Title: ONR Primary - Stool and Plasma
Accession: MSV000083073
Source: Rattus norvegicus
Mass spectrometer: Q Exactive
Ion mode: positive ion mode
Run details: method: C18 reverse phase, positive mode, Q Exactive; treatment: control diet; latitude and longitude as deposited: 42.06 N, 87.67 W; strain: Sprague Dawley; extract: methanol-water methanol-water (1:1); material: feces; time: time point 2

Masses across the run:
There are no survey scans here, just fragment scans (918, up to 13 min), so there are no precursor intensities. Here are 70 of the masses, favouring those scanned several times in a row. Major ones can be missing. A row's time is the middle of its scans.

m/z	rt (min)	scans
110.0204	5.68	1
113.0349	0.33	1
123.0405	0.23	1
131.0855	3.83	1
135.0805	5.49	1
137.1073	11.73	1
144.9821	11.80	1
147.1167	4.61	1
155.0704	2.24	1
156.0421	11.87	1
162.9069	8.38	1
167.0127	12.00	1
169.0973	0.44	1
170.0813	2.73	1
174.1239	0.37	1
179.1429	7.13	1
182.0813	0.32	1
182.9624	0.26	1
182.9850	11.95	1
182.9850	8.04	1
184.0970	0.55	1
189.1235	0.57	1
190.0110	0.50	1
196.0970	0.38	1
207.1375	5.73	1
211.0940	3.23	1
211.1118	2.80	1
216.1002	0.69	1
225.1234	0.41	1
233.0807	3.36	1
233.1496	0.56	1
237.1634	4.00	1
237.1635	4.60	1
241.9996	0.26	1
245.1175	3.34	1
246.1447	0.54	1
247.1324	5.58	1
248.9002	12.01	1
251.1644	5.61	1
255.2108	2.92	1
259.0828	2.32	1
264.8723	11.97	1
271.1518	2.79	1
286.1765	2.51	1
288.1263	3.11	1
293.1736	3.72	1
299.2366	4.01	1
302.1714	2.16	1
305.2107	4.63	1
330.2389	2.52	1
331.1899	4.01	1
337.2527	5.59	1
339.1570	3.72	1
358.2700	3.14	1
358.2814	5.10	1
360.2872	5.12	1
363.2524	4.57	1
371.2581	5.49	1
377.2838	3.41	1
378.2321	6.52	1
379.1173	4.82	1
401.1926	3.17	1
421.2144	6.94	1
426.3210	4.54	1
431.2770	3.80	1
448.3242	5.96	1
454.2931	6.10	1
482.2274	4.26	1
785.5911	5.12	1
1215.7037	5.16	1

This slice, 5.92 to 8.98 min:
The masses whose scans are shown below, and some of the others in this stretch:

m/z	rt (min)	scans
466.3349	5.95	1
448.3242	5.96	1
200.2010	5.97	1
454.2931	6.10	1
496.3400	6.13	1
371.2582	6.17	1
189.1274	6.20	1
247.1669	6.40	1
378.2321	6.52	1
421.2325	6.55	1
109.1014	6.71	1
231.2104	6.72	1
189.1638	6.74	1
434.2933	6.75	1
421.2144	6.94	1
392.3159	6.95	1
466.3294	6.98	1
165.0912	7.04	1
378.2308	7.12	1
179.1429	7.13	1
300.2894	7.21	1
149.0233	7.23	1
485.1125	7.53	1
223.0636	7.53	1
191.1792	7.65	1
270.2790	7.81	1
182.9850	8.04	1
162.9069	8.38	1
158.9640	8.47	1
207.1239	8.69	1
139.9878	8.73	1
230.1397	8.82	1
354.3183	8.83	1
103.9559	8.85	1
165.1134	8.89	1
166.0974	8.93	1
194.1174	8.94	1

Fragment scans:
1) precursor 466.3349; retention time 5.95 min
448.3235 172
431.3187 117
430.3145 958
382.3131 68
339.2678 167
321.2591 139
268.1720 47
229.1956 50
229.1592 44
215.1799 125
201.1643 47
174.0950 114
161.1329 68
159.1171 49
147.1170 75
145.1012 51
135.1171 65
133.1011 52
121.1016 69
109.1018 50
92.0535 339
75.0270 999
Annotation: Tentatively CSCCNC(=O)CCC(C)C1CCC2C3CCC4CC(O)CCC4(C)C3CC(O)C12C or a related isomer (C27H47NO3S, [M+H]+).
Peak assignments:
- m/z 75.0270 C3H7S+
- m/z 92.0535 C3H10NS+
- m/z 109.1018 C8H13+
- m/z 121.1016 C9H13+
- m/z 133.1011 C10H13+
- m/z 135.1171 C10H15+
- m/z 145.1012 C11H13+
- m/z 147.1170 C11H15+
- m/z 159.1171 C12H15+
- m/z 161.1329 C12H17+
- m/z 174.0950 C8H16NOS+
- m/z 201.1643 C15H21+
- m/z 215.1799 C16H23+
- m/z 229.1592 C16H21O+
- m/z 229.1956 C17H25+
- m/z 321.2591 C24H33+
- m/z 430.3145 C27H44NOS+ (loss of 2 H2O)
Possible structures for C27H47NO3S [M+H]+ (probability):
- CSCCNC(=O)CCC(C)C1CCC2C3CCC4CC(O)CCC4(C)C3CC(O)C12C, p=0.25
- CSCCNC(=O)CCC(C)C1CCC2C3C(O)CC4CC(O)CCC4(C)C3CCC12C, p=0.19
- something else, p=0.56

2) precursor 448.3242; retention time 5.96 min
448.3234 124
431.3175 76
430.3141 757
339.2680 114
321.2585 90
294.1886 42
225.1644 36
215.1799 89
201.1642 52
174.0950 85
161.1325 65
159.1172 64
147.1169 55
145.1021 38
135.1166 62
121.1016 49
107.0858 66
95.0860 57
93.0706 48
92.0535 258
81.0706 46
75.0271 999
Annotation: Elutes with scan 1, and together they fit one molecule, C27H47NO3S, as [M+H]+ there and [M+H-H2O]+ here. The ion is then C27H46NO2S+.
Peak assignments:
- m/z 75.0271 C3H7S+
- m/z 81.0706 C6H9+
- m/z 92.0535 C3H10NS+
- m/z 93.0706 C7H9+
- m/z 95.0860 C7H11+
- m/z 107.0858 C8H11+
- m/z 121.1016 C9H13+
- m/z 135.1166 C10H15+
- m/z 147.1169 C11H15+
- m/z 159.1172 C12H15+
- m/z 161.1325 C12H17+
- m/z 174.0950 C8H16NOS+
- m/z 201.1642 C15H21+
- m/z 215.1799 C16H23+
- m/z 294.1886 C17H28NOS+
- m/z 321.2585 C24H33+
- m/z 339.2680 C24H35O+
- m/z 430.3141 C27H44NOS+ (loss of H2O)
- m/z 448.3234 C27H46NO2S+ (precursor)

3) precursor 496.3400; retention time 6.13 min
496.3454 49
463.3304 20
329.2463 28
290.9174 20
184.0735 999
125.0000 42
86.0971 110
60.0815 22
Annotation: Composition C24H51NO7P+; not identified further.
Peak assignments:
- m/z 86.0971 C5H12N+
- m/z 125.0000 C2H6O4P+
- m/z 184.0735 C5H15NO4P+
- m/z 496.3454 C24H51NO7P+ (precursor)

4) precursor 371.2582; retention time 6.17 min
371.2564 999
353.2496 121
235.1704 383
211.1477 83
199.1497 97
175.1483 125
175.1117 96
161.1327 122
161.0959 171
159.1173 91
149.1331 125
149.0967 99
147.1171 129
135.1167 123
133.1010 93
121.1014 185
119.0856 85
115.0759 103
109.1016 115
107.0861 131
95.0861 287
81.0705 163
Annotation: C24H34O3, [M+H]+: CC(CCC(=O)O)C1CCC2C3=CC=C4CC(=O)CCC4(C)C3CCC21C or an isomer (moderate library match).
Peak assignments:
- m/z 95.0861 C7H11+
- m/z 107.0861 C8H11+
- m/z 119.0856 C9H11+
- m/z 121.1014 C9H13+
- m/z 133.1010 C10H13+
- m/z 135.1167 C10H15+
- m/z 147.1171 C11H15+
- m/z 149.0967 C10H13O+
- m/z 149.1331 C11H17+
- m/z 159.1173 C12H15+
- m/z 161.0959 C11H13O+
- m/z 161.1327 C12H17+
- m/z 175.1117 C12H15O+
- m/z 175.1483 C13H19+
- m/z 199.1497 C15H19+
- m/z 235.1704 C15H23O2+
- m/z 353.2496 C24H33O2+ (loss of H2O)
- m/z 371.2564 C24H35O3+ (precursor)

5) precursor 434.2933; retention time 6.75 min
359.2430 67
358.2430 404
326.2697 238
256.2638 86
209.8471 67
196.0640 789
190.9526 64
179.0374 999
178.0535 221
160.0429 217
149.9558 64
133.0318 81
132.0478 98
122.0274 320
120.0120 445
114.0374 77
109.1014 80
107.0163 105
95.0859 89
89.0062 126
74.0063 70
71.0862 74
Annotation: Likely formula C22H43NO5S ([M+H]+, ion C22H44NO5S+). Likely class: Carboxylic acids and derivatives.
Peak assignments:
- m/z 71.0862 C5H11+
- m/z 74.0063 C2H4NS+
- m/z 89.0062 C3H5OS+
- m/z 95.0859 C7H11+
- m/z 107.0163 C3H7O2S+
- m/z 109.1014 C8H13+
- m/z 114.0374 C5H8NS+
- m/z 120.0120 C3H6NO2S+
- m/z 122.0274 C3H8NO2S+
- m/z 132.0478 C5H10NOS+
- m/z 133.0318 C5H9O2S+
- m/z 160.0429 C6H10NO2S+
- m/z 178.0535 C6H12NO3S+
- m/z 179.0374 C6H11O4S+
- m/z 196.0640 C6H14NO4S+
- m/z 256.2638 C16H34NO+
- m/z 326.2697 C19H36NO3+
- m/z 358.2430 C19H36NO3S+ (loss of C3H8O2)
Possible structures for C22H43NO5S [M+H]+ (probability):
- CCCCCCCCCCCCCCCC(=O)NC(CSCC(O)CO)C(=O)O, p=0.50
- CCCCCCCCCCCCCCCC(=O)NC(CSC(CO)CO)C(=O)O, p=0.09
- something else, p=0.41

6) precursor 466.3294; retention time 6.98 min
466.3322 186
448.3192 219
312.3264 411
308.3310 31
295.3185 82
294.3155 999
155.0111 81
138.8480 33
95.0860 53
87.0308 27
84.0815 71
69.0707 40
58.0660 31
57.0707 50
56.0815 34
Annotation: Likely formula C23H48NO6P ([M+H]+, ion C23H49NO6P+). Likely class: Glycerophospholipids.
Peak assignments:
- m/z 57.0707 C4H9+
- m/z 69.0707 C5H9+
- m/z 84.0815 C5H10N+
- m/z 95.0860 C7H11+
- m/z 155.0111 C3H8O5P+
- m/z 294.3155 C20H40N+
- m/z 312.3264 C20H42NO+
- m/z 448.3192 C23H47NO5P+ (loss of H2O)
- m/z 466.3322 C23H49NO6P+ (precursor)

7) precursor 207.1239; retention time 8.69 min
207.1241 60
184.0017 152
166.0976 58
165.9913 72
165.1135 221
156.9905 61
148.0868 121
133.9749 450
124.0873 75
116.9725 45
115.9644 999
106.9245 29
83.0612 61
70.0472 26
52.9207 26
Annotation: Composition C10H15N4O+; not identified further. A better scan would help confirm this. Some main peaks are unassigned, so the spectrum may be mixed.

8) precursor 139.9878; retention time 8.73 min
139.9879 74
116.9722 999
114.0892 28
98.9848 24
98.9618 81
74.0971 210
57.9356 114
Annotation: Likely inorganic or metal-containing ion.

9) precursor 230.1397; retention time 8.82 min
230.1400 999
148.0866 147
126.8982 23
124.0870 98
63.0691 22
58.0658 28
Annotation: Best ion formula, uncertain: C12H16N5+.
Peak assignments:
- m/z 58.0658 C3H8N+
- m/z 124.0870 C6H10N3+
- m/z 148.0866 C8H10N3+ (loss of C4H6N2)
- m/z 230.1400 C12H16N5+ (precursor)

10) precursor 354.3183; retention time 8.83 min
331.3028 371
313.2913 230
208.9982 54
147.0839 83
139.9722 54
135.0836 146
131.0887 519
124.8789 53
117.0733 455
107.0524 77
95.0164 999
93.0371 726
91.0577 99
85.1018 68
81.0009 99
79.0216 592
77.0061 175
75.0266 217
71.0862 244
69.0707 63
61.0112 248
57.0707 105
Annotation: Low-mass fragments fit 85.1018 C6H13+, 71.0862 C5H11+.

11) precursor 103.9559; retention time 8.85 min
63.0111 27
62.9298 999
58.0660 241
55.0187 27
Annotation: Likely inorganic or metal-containing ion. A better scan would help confirm this.

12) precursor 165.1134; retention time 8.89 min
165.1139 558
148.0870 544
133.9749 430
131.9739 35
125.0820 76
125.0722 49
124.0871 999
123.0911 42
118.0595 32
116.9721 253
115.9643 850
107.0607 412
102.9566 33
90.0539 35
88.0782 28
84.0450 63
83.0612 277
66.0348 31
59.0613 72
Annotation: Best ion formula, uncertain: C8H13N4+.
Peak assignments:
- m/z 59.0613 C2H7N2+
- m/z 83.0612 C4H7N2+ (loss of C4H6N2)
- m/z 107.0607 C6H7N2+ (loss of C2H6N2)
- m/z 123.0911 C7H11N2+ (loss of CH2N2)
- m/z 124.0871 C6H10N3+ (loss of C2H3N)
- m/z 125.0820 C5H9N4+ (loss of C3H4)
- m/z 148.0870 C8H10N3+ (loss of NH3)
- m/z 165.1139 C8H13N4+ (precursor)

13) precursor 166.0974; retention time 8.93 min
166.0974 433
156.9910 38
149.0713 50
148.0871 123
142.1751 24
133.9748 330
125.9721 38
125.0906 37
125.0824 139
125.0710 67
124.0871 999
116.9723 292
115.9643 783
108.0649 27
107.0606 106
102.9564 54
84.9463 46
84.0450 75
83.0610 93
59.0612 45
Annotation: Composition C8H12N3O+; not identified further. A better scan would help confirm this.

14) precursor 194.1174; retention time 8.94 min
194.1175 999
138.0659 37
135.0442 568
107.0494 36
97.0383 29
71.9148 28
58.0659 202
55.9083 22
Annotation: [M]+ of C11H16NO2; best candidate, uncertain: (4-carboxyphenyl)methyl-trimethylazanium, C[N+](C)(C)Cc1ccc(C(=O)O)cc1.
Peak assignments:
- m/z 58.0659 C3H8N+
- m/z 107.0494 C7H7O+ (loss of C4H9NO)
- m/z 135.0442 C8H7O2+ (loss of C3H9N)
- m/z 194.1175 C11H16NO2+ (precursor)
Possible structures for C11H16NO2 [M]+ (probability):
- (4-carboxyphenyl)methyl-trimethylazanium, C[N+](C)(C)Cc1ccc(C(=O)O)cc1, p=0.57
- (3-carboxyphenyl)methyl-trimethylazanium, C[N+](C)(C)Cc1cccc(C(=O)O)c1, p=0.06
- something else, p=0.37

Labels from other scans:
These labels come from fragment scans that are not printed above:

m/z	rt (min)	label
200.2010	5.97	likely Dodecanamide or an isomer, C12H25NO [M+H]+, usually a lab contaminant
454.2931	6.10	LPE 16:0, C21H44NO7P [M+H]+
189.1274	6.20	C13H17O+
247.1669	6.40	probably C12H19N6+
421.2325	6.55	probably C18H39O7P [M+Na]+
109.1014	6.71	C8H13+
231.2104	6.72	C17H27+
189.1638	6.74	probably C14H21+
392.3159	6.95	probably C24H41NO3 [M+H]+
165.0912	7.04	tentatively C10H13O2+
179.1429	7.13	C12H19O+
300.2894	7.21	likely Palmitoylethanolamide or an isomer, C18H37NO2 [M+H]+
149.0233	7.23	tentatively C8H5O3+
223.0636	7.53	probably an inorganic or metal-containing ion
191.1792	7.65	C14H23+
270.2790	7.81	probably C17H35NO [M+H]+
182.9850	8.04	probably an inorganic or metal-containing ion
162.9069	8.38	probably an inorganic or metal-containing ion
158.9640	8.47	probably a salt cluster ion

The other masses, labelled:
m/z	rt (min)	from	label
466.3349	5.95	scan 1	tentatively CSCCNC(=O)CCC(C)C1CCC2C3CCC4CC(O)CCC4(C)C3CC(O)C12C or an isomer, C27H47NO3S [M+H]+
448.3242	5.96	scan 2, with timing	probably [M+H-H2O]+ of the molecule that gives 466.3349 (C27H47NO3S)
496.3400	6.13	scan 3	C24H51NO7P+
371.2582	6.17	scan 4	tentatively CC(CCC(=O)O)C1CCC2C3=CC=C4CC(=O)CCC4(C)C3CCC21C or an isomer, C24H34O3 [M+H]+
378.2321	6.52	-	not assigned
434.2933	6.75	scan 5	probably C22H43NO5S [M+H]+
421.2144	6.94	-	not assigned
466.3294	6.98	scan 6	probably C23H48NO6P [M+H]+
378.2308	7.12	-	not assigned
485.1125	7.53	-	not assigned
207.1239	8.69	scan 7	probably C10H15N4O+ (the spectrum may be mixed)
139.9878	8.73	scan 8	probably an inorganic or metal-containing ion
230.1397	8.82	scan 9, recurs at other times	tentatively C12H16N5+ (perhaps background, or a peak's tail)
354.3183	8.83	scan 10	not assigned
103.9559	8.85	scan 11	probably an inorganic or metal-containing ion
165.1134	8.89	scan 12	tentatively C8H13N4+
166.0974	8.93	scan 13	probably C8H12N3O+
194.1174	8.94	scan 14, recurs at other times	tentatively (4-carboxyphenyl)methyl-trimethylazanium, C11H16NO2 [M]+, usually a lab contaminant (perhaps background, or a peak's tail)

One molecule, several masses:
- At 5.95 min, 2 masses probably come from one molecule, tentatively CSCCNC(=O)CCC(C)C1CCC2C3CCC4CC(O)CCC4(C)C3CC(O)C12C or an isomer (C27H47NO3S): 466.3349 [M+H]+ and 448.3242 [M+H-H2O]+.